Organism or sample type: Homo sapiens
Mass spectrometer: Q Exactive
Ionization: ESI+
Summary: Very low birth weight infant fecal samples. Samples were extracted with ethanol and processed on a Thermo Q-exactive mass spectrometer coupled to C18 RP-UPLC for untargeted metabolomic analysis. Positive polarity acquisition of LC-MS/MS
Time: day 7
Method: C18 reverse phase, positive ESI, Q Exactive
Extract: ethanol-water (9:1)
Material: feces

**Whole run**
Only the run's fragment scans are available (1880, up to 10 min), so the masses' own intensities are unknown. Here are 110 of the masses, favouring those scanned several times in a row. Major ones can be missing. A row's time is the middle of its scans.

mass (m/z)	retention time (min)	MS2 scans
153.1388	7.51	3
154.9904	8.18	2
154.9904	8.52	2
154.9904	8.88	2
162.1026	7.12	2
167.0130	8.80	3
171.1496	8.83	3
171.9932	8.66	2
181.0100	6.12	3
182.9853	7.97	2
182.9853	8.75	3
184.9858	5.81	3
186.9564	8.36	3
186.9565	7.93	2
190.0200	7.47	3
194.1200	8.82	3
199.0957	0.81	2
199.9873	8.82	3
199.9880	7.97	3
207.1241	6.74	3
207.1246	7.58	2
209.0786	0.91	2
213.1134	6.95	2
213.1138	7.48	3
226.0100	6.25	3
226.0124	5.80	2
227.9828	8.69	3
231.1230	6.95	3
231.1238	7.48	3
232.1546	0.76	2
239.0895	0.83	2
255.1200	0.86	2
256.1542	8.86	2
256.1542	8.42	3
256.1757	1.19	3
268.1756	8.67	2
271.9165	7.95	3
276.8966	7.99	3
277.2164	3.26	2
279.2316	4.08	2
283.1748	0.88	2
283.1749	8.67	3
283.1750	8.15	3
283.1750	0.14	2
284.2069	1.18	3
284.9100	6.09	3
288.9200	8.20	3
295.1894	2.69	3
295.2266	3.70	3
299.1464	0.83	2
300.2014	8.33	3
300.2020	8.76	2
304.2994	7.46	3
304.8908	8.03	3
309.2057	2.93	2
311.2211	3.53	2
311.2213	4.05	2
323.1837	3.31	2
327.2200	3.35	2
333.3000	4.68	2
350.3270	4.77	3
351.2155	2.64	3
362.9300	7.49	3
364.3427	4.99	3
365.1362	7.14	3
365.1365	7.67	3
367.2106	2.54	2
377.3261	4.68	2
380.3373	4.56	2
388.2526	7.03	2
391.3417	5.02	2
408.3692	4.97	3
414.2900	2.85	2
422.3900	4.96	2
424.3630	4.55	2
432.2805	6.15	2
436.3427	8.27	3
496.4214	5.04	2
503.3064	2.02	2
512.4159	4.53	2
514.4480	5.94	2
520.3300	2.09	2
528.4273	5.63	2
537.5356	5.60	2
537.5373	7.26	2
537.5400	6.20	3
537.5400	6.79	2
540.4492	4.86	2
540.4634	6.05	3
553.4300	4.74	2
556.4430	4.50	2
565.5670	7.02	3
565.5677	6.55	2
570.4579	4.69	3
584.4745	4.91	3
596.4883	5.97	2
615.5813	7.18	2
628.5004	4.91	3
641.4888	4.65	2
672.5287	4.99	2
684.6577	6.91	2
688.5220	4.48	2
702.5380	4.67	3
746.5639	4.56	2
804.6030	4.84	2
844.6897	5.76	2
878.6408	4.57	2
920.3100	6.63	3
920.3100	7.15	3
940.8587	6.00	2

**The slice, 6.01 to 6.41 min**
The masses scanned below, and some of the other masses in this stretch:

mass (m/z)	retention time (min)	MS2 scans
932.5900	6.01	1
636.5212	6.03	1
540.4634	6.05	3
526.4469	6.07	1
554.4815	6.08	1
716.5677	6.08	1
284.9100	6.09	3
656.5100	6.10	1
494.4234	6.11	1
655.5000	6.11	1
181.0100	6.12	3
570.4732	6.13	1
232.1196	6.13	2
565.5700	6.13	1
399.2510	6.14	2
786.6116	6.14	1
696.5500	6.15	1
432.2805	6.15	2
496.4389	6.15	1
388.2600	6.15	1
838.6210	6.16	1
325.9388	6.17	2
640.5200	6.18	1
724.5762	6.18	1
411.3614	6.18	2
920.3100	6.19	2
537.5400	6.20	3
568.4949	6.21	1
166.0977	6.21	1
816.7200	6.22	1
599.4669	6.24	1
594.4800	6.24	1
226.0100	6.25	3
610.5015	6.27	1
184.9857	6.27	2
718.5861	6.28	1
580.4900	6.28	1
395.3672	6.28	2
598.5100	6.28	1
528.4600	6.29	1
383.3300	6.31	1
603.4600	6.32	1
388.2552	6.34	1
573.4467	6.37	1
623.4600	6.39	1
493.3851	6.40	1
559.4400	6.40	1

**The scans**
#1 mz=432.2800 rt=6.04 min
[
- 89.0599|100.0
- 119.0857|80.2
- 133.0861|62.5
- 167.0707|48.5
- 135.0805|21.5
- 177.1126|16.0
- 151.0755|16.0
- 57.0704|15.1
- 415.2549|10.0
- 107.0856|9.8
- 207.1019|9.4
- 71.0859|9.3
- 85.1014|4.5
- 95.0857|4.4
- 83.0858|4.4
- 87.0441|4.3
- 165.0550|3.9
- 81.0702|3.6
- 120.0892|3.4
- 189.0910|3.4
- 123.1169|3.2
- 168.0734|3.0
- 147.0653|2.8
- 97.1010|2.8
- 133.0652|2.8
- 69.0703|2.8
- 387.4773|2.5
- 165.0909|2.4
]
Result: Likely Nonaethylene glycol, OCCOCCOCCOCCOCCOCCOCCOCCOCCO (C18H38O10, [M+NH4]+).
Peaks: m/z 57.0704 C4H9+; m/z 71.0859 C5H11+; m/z 83.0858 C6H11+; m/z 85.1014 C6H13+; m/z 87.0441 C4H7O2+; m/z 89.0599 C4H9O2+ (*CCOCCO); m/z 95.0857 C7H11+; m/z 107.0856 C8H11+; m/z 119.0857 C9H11+; m/z 133.0861 C6H13O3+ (*CCOCCOCCO); m/z 135.0805 C9H11O+; m/z 151.0755 C9H11O2+; m/z 167.0707 C9H11O3+; m/z 177.1126 C8H17O4+ (*CCOCCOCCOCCO); m/z 207.1019 C12H15O3+; m/z 415.2549 C18H39O10+ (loss of NH3)
Candidates for C18H38O10 [M+NH4]+, with the chance of each: Nonaethylene glycol, OCCOCCOCCOCCOCCOCCOCCOCCOCCO: 0.87; not listed: 0.13

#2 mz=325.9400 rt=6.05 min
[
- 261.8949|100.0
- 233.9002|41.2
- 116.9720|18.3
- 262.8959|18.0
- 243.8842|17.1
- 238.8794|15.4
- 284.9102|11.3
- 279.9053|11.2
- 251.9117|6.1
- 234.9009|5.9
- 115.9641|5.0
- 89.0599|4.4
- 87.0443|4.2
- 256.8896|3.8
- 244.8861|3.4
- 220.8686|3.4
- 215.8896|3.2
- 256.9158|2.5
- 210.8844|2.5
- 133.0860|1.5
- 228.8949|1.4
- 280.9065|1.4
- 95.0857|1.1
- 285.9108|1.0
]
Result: Reads as inorganic or metal-containing ion.

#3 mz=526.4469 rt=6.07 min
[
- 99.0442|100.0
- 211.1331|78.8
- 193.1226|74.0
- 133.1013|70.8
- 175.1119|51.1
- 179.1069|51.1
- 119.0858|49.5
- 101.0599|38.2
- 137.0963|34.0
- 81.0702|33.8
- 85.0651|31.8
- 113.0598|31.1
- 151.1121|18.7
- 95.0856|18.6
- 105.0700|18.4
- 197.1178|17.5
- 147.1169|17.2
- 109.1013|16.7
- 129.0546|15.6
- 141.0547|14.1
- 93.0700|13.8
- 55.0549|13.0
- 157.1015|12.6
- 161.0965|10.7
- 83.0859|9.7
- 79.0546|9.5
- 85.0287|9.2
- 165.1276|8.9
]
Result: Candidate ion formulas, none certain: C31H60NO5+, score 0.76. Under C31H60NO5+: fragments: 211.1331 C12H19O3+, 197.1178 C11H17O3+, 193.1226 C12H17O2+, 179.1069 C11H15O2+, 175.1119 C12H15O+, 165.1276 C11H17O+, 161.0965 C11H13O+, 157.1015 C12H13+, 151.1121 C10H15O+, 147.1169 C11H15+, 141.0547 C7H9O3+, 137.0963 C9H13O+, 133.1013 C10H13+, 129.0546 C6H9O3+, 119.0858 C9H11+, 113.0598 C6H9O2+, 109.1013 C8H13+, 105.0700 C8H9+, 101.0599 C5H9O2+, 99.0442 C5H7O2+, 95.0856 C7H11+, 93.0700 C7H9+, 85.0651 C5H9O+, 85.0287 C4H5O2+, 83.0859 C6H11+, 81.0702 C6H9+, 79.0546 C6H7+, 55.0549 C4H7+.

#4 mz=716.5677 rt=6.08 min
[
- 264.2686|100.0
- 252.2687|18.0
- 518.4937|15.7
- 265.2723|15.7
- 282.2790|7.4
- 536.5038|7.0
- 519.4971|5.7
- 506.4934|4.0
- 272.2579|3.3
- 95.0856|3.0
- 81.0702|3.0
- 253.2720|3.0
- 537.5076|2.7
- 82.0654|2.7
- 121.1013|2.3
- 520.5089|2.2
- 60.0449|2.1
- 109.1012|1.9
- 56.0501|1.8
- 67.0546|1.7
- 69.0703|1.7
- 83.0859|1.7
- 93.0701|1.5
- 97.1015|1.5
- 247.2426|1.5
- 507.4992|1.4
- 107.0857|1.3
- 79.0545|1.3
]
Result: Likely the lipid HexCer 34:1;O3 (C40H77NO9, [M+H]+).
Peaks: m/z 252.2687 C17H34N+; m/z 264.2686 C18H34N+; m/z 282.2790 C18H36NO+; m/z 506.4934 C33H64NO2+; m/z 518.4937 C34H64NO2+; m/z 536.5038 C34H66NO3+

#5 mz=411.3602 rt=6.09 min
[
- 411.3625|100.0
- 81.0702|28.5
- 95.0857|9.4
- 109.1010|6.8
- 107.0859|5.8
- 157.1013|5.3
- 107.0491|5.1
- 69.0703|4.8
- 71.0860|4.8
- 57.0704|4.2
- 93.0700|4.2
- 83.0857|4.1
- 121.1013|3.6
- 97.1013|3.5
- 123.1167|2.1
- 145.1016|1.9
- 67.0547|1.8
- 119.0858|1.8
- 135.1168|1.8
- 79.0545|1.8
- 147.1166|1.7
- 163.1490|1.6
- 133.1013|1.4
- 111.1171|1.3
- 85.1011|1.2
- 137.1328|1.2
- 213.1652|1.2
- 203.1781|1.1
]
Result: Likely formula C29H46O ([M+H]+, ion C29H47O+).
Peaks: m/z 57.0704 C4H9+; m/z 67.0547 C5H7+; m/z 69.0703 C5H9+; m/z 71.0860 C5H11+; m/z 79.0545 C6H7+; m/z 81.0702 C6H9+; m/z 83.0857 C6H11+; m/z 85.1011 C6H13+; m/z 93.0700 C7H9+; m/z 95.0857 C7H11+; m/z 97.1013 C7H13+; m/z 107.0491 C7H7O+; m/z 107.0859 C8H11+; m/z 109.1010 C8H13+; m/z 111.1171 C8H15+; m/z 119.0858 C9H11+; m/z 121.1013 C9H13+; m/z 123.1167 C9H15+; m/z 133.1013 C10H13+; m/z 135.1168 C10H15+; m/z 137.1328 C10H17+; m/z 145.1016 C11H13+; m/z 147.1166 C11H15+; m/z 157.1013 C12H13+; m/z 163.1490 C12H19+; m/z 213.1652 C16H21+; m/z 411.3625 C29H47O+ precursor
Candidates, with the chance of each: Stigmasta-3,5-dien-7-one, CCC(CCC(C)C1CCC2C3C(=O)C=C4C=CCCC4(C)C3CCC12C)C(C)C as [M+H]+: 0.32; CCC(CCC(C)C1CCC2C3C(=O)C=C4CC(O)CCC4(C)C3CCC12C)C(C)C as [M+H-H2O]+: 0.06; Stigmasta-4,6-dien-3-one, CCC(CCC(C)C1CCC2C3C=CC4=CC(=O)CCC4(C)C3CCC12C)C(C)C as [M+H]+: 0.04; not listed: 0.58

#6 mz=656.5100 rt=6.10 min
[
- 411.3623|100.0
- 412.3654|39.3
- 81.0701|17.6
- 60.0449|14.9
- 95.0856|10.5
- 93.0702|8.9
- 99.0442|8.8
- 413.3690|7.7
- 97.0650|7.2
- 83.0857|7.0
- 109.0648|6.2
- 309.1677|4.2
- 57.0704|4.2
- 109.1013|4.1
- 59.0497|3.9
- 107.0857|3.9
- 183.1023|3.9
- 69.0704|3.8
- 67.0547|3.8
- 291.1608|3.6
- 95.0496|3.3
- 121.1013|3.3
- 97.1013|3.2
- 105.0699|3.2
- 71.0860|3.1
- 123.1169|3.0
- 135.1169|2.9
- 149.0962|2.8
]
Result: Tentative composition C37H70NO8+. This scan alone may not settle the call. Much of the strong signal is not assigned to this ion.

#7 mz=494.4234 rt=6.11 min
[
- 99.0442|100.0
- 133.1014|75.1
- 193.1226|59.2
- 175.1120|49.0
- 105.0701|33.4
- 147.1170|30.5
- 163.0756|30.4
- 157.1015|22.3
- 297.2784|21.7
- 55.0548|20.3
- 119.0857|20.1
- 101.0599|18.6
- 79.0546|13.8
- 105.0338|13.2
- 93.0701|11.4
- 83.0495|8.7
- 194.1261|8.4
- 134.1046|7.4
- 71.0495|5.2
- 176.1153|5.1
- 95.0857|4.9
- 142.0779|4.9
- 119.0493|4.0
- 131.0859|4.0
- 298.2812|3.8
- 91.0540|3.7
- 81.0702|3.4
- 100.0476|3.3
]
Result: Likely formula C30H52O4 ([M+NH4]+, ion C30H56NO4+).
Peaks: m/z 55.0548 C4H7+; m/z 71.0495 C4H7O+; m/z 79.0546 C6H7+; m/z 83.0495 C5H7O+; m/z 93.0701 C7H9+; m/z 95.0857 C7H11+; m/z 99.0442 C5H7O2+; m/z 101.0599 C5H9O2+; m/z 105.0338 C7H5O+; m/z 105.0701 C8H9+; m/z 119.0493 C8H7O+; m/z 119.0857 C9H11+; m/z 133.1014 C10H13+; m/z 147.1170 C11H15+; m/z 157.1015 C12H13+; m/z 163.0756 C10H11O2+; m/z 175.1120 C12H15O+; m/z 193.1226 C12H17O2+; m/z 297.2784 C19H37O2+

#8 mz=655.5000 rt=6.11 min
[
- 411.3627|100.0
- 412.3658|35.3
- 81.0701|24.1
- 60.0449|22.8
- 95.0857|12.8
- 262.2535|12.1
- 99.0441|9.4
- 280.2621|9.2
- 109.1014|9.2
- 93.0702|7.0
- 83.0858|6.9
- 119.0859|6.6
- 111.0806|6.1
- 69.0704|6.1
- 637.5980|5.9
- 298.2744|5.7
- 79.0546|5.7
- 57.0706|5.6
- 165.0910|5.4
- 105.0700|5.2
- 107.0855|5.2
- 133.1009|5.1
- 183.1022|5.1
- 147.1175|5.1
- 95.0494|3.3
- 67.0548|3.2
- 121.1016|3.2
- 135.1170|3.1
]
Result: Low-mass fragments fit 147.1175 C11H15+, 133.1009 C10H13+, 119.0859 C9H11+, 109.1014 C8H13+, 107.0855 C8H11+, 105.0700 C8H9+, 95.0857 C7H11+, 93.0702 C7H9+, 83.0858 C6H11+, 81.0701 C6H9+, 79.0546 C6H7+, 69.0704 C5H9+, 60.0449 C2H6NO+, 57.0706 C4H9+.

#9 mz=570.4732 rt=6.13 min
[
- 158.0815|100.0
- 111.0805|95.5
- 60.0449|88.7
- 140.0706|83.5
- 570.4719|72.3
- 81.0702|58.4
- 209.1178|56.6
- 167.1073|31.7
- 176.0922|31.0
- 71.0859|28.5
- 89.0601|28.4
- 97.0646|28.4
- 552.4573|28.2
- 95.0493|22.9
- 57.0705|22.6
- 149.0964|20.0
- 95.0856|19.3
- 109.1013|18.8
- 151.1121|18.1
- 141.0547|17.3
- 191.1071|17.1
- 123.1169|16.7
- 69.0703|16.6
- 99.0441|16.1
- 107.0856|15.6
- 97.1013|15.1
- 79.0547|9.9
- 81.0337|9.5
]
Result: Candidate ion formulas, none certain: C33H64NO6+, score 0.82. Under C33H64NO6+: assigned ions: 209.1178 C12H17O3+, 191.1071 C12H15O2+, 176.0922 C7H14NO4+, 167.1073 C10H15O2+, 158.0815 C7H12NO3+, 151.1121 C10H15O+, 149.0964 C10H13O+, 141.0547 C7H9O3+, 123.1169 C9H15+, 111.0805 C7H11O+, 109.1013 C8H13+, 107.0856 C8H11+, 99.0441 C5H7O2+, 97.1013 C7H13+, 97.0646 C6H9O+, 95.0856 C7H11+, 95.0493 C6H7O+, 81.0702 C6H9+, 81.0337 C5H5O+, 79.0547 C6H7+, 71.0859 C5H11+, 69.0703 C5H9+, 57.0705 C4H9+.

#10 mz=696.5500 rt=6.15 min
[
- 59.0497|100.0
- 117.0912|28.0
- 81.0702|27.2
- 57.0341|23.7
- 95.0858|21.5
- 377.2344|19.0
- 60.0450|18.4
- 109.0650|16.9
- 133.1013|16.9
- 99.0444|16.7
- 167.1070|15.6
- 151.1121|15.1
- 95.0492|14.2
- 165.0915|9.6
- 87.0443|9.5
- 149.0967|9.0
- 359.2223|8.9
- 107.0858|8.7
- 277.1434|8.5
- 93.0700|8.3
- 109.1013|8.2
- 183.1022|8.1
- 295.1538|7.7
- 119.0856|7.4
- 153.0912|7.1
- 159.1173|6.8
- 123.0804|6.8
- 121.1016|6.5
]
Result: Low-mass fragments fit 159.1173 C12H15+, 149.0967 C10H13O+, 133.1013 C10H13+, 121.1016 C9H13+, 119.0856 C9H11+, 109.1013 C8H13+, 107.0858 C8H11+, 95.0858 C7H11+, 93.0700 C7H9+, 87.0443 C4H7O2+, 81.0702 C6H9+, 60.0450 C2H6NO+, 59.0497 C3H7O+, 57.0341 C3H5O+.

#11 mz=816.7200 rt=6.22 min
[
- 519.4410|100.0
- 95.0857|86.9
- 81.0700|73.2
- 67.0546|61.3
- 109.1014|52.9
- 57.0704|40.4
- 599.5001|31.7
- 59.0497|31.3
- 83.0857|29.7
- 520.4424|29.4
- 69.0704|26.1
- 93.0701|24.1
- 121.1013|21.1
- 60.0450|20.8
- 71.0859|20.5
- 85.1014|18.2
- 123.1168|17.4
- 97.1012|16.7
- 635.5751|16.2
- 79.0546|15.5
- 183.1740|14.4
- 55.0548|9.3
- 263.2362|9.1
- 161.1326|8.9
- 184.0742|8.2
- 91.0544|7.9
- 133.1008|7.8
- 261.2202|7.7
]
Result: Low-mass fragments fit 161.1326 C12H17+, 133.1008 C10H13+, 123.1168 C9H15+, 121.1013 C9H13+, 109.1014 C8H13+, 97.1012 C7H13+, 95.0857 C7H11+, 93.0701 C7H9+, 91.0544 C7H7+, 85.1014 C6H13+, 83.0857 C6H11+, 81.0700 C6H9+, 79.0546 C6H7+, 71.0859 C5H11+, 69.0704 C5H9+, 67.0546 C5H7+, 60.0450 C2H6NO+, 59.0497 C3H7O+, 57.0704 C4H9+, 55.0548 C4H7+.

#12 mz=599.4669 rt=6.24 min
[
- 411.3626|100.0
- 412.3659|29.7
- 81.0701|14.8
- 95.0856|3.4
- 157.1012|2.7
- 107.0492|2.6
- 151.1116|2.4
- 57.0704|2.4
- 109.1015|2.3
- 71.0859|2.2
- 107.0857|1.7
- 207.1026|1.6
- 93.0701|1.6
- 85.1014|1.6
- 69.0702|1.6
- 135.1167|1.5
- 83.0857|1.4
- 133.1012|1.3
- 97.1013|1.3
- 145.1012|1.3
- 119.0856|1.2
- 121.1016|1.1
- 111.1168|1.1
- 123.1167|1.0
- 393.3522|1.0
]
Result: Likely formula C38H62O5 ([M+H]+, ion C38H63O5+).
Peaks: m/z 81.0701 C6H9+; m/z 411.3626 C29H47O+
Candidates for C38H62O5 [M+H]+, with the chance of each: CCC(CCC(C)C1CCC2C3C(=O)C=C4CC(OC(=O)CCCCCCCC(=O)O)CCC4(C)C3CCC12C)C(C)C (in silico): 0.13; CCCCCCCCCCCCC=CC12C(=O)OC3(C)OC4(C)OC(=O)C(=CC1CCCCCCCCCCCC)C4C32: 0.06; not listed: 0.81

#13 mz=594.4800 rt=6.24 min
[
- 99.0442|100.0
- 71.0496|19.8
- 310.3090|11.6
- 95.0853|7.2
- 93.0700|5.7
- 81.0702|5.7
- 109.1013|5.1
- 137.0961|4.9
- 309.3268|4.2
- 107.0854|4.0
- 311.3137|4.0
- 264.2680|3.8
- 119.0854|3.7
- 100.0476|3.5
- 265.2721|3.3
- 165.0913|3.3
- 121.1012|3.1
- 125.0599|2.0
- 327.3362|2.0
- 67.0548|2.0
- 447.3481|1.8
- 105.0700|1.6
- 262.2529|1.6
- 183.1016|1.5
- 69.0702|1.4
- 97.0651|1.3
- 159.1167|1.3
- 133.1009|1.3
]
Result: Low-mass fragments fit 109.1013 C8H13+, 95.0853 C7H11+, 93.0700 C7H9+, 81.0702 C6H9+, 71.0496 C4H7O+.

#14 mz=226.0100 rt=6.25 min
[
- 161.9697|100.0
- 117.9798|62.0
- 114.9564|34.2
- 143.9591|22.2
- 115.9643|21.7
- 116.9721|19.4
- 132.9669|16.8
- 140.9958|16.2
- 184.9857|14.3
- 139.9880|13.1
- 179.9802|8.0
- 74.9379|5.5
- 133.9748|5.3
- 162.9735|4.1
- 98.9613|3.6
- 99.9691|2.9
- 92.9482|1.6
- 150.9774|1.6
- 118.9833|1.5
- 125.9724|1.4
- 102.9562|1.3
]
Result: Reads as inorganic or metal-containing ion.

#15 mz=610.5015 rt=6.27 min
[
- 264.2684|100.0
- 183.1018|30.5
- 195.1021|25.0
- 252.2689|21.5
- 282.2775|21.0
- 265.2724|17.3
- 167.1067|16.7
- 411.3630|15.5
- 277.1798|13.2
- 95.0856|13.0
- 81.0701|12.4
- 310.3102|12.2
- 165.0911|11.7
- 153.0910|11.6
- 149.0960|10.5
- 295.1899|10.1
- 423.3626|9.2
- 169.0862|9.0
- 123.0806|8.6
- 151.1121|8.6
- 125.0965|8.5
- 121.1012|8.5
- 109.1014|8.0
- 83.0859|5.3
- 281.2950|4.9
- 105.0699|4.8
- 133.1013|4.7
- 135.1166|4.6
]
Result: Low-mass fragments fit 121.1012 C9H13+, 109.1014 C8H13+, 95.0856 C7H11+, 83.0859 C6H11+, 81.0701 C6H9+.

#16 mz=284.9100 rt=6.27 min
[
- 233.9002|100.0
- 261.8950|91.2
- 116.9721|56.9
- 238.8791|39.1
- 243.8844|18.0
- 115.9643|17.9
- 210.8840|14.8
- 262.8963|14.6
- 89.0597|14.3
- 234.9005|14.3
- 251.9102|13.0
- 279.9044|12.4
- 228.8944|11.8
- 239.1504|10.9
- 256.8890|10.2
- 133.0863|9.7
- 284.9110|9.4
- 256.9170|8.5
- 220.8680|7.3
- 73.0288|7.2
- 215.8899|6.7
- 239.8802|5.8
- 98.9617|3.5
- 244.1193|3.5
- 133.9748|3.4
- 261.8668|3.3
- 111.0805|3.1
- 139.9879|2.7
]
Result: Reads as inorganic or metal-containing ion.

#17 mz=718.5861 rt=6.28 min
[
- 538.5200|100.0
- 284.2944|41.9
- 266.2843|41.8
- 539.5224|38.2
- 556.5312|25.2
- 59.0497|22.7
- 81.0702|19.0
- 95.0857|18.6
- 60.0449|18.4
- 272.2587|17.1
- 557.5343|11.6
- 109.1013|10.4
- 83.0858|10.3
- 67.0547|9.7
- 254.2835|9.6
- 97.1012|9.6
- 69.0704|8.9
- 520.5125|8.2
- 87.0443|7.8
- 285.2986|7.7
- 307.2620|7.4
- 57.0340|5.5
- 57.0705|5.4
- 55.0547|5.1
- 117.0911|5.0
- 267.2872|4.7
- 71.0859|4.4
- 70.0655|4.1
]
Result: A weak lead: HexCer 34:0;O3, C40H79NO9, [M+H]+.
Peaks: m/z 55.0547 C4H7+; m/z 57.0340 C3H5O+; m/z 57.0705 C4H9+; m/z 59.0497 C3H7O+; m/z 60.0449 C2H6NO+; m/z 67.0547 C5H7+; m/z 69.0704 C5H9+; m/z 70.0655 C4H8N+; m/z 71.0859 C5H11+; m/z 81.0702 C6H9+; m/z 83.0858 C6H11+; m/z 87.0443 C4H7O2+; m/z 95.0857 C7H11+; m/z 97.1012 C7H13+; m/z 109.1013 C8H13+; m/z 117.0911 C6H13O2+; m/z 254.2835 C17H36N+; m/z 266.2843 C18H36N+; m/z 272.2587 C16H34NO2+; m/z 284.2944 C18H38NO+; m/z 307.2620 C20H35O2+; m/z 520.5125 C34H66NO2+; m/z 538.5200 C34H68NO3+; m/z 556.5312 C34H70NO4+

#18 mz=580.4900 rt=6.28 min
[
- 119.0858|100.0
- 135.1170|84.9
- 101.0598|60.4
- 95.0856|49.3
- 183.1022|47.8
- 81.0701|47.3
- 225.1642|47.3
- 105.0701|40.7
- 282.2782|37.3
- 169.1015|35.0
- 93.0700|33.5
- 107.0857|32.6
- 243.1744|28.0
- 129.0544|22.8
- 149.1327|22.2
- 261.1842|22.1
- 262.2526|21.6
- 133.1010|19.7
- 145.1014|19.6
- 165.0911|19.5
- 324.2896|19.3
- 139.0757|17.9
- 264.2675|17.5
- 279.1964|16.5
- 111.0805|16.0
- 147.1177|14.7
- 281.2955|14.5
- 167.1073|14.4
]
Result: Low-mass fragments fit 169.1015 C13H13+, 149.1327 C11H17+, 147.1177 C11H15+, 145.1014 C11H13+, 135.1170 C10H15+, 133.1010 C10H13+, 119.0858 C9H11+, 107.0857 C8H11+, 105.0701 C8H9+, 95.0856 C7H11+, 93.0700 C7H9+, 81.0701 C6H9+. Candidate ion formulas, none certain: C35H66NO5+, score 0.34.

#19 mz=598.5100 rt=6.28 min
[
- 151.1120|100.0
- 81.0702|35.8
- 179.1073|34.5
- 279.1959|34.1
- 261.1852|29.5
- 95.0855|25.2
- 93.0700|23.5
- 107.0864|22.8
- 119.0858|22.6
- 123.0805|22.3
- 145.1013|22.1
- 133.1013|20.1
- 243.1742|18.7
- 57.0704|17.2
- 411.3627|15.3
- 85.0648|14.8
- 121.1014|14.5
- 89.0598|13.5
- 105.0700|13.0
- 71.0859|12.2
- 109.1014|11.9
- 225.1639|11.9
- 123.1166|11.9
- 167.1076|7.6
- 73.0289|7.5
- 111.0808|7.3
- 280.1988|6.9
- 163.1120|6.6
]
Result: Low-mass fragments fit 145.1013 C11H13+, 133.1013 C10H13+, 123.1166 C9H15+, 121.1014 C9H13+, 119.0858 C9H11+, 109.1014 C8H13+, 107.0864 C8H11+, 105.0700 C8H9+, 95.0855 C7H11+, 93.0700 C7H9+, 89.0598 C4H9O2+, 81.0702 C6H9+, 73.0289 C3H5O2+, 71.0859 C5H11+, 57.0704 C4H9+.

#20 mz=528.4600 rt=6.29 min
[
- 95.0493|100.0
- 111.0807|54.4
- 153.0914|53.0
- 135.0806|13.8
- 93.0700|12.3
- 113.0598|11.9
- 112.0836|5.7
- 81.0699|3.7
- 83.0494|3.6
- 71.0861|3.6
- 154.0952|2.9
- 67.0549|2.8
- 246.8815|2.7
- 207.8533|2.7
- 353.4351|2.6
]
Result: Candidate ion formulas, none certain: C31H62NO5+, score 0.53. Under C31H62NO5+: assigned product ions: 153.0914 C9H13O2+, 135.0806 C9H11O+, 113.0598 C6H9O2+, 111.0807 C7H11O+, 95.0493 C6H7O+, 93.0700 C7H9+.

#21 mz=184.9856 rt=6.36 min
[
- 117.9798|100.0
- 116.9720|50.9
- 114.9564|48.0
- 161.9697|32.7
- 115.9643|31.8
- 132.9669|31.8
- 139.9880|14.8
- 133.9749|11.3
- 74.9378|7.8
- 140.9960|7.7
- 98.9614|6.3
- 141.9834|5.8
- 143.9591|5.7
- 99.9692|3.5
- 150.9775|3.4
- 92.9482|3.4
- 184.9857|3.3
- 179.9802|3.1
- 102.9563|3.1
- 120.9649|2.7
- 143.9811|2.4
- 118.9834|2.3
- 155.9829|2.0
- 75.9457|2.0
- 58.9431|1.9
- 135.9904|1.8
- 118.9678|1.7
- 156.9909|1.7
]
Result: Reads as inorganic or metal-containing ion.

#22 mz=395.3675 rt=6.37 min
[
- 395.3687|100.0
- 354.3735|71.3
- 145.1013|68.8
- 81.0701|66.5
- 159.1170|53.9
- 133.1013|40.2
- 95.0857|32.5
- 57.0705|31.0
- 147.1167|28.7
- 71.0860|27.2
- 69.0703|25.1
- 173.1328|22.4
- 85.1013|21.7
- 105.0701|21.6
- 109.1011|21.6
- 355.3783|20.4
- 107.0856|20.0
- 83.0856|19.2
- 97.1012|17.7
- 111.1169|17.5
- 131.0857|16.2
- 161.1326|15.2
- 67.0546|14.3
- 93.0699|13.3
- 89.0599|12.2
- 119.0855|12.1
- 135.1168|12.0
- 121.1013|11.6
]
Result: Likely formula C29H50O2 ([M+H-2H2O]+, ion C29H47+). Class: Steroids and steroid derivatives.
Peaks: m/z 57.0705 C4H9+; m/z 67.0546 C5H7+; m/z 69.0703 C5H9+; m/z 71.0860 C5H11+; m/z 81.0701 C6H9+; m/z 83.0856 C6H11+; m/z 85.1013 C6H13+; m/z 93.0699 C7H9+; m/z 95.0857 C7H11+; m/z 97.1012 C7H13+; m/z 105.0701 C8H9+; m/z 107.0856 C8H11+; m/z 109.1011 C8H13+; m/z 111.1169 C8H15+; m/z 119.0855 C9H11+; m/z 121.1013 C9H13+; m/z 131.0857 C10H11+; m/z 133.1013 C10H13+; m/z 135.1168 C10H15+; m/z 145.1013 C11H13+; m/z 147.1167 C11H15+; m/z 159.1170 C12H15+; m/z 161.1326 C12H17+; m/z 173.1328 C13H17+; m/z 395.3687 C29H47+ precursor

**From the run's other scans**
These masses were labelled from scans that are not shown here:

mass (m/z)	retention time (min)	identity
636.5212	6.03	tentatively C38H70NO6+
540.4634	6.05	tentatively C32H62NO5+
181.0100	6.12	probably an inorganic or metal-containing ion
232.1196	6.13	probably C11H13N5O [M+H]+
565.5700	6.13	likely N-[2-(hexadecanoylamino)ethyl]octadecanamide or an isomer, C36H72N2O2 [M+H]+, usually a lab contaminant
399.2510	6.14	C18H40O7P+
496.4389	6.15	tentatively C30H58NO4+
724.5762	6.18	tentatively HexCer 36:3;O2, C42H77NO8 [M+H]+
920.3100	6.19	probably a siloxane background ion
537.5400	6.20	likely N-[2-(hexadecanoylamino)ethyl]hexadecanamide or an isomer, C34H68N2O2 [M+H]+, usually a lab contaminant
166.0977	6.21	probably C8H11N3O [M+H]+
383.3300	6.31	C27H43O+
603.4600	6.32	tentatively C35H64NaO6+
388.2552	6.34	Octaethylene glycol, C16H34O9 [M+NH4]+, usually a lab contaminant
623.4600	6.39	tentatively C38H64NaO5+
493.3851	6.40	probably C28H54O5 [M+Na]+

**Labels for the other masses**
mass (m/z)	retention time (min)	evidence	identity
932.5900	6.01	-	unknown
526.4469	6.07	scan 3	unknown
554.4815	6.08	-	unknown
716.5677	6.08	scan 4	likely HexCer 34:1;O3, C40H77NO9 [M+H]+
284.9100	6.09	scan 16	probably an inorganic or metal-containing ion
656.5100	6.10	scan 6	tentatively C37H70NO8+ (the spectrum may be mixed)
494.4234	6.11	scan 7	probably C30H52O4 [M+NH4]+
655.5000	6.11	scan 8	unknown
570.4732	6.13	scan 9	unknown
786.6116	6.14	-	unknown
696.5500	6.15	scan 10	unknown
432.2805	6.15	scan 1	likely Nonaethylene glycol, C18H38O10 [M+NH4]+, usually a lab contaminant
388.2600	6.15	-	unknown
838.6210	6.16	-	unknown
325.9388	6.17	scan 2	probably an inorganic or metal-containing ion
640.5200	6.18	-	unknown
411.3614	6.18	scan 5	probably C29H46O [M+H]+
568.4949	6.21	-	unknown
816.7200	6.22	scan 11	unknown
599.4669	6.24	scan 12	probably C38H62O5 [M+H]+
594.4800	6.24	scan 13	unknown
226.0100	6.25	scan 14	probably an inorganic or metal-containing ion
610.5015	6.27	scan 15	unknown
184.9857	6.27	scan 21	probably an inorganic or metal-containing ion
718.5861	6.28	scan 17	tentatively HexCer 34:0;O3, C40H79NO9 [M+H]+
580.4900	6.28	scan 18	unknown
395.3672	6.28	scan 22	probably C29H50O2 [M+H-2H2O]+
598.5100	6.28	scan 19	unknown
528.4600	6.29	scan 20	unknown
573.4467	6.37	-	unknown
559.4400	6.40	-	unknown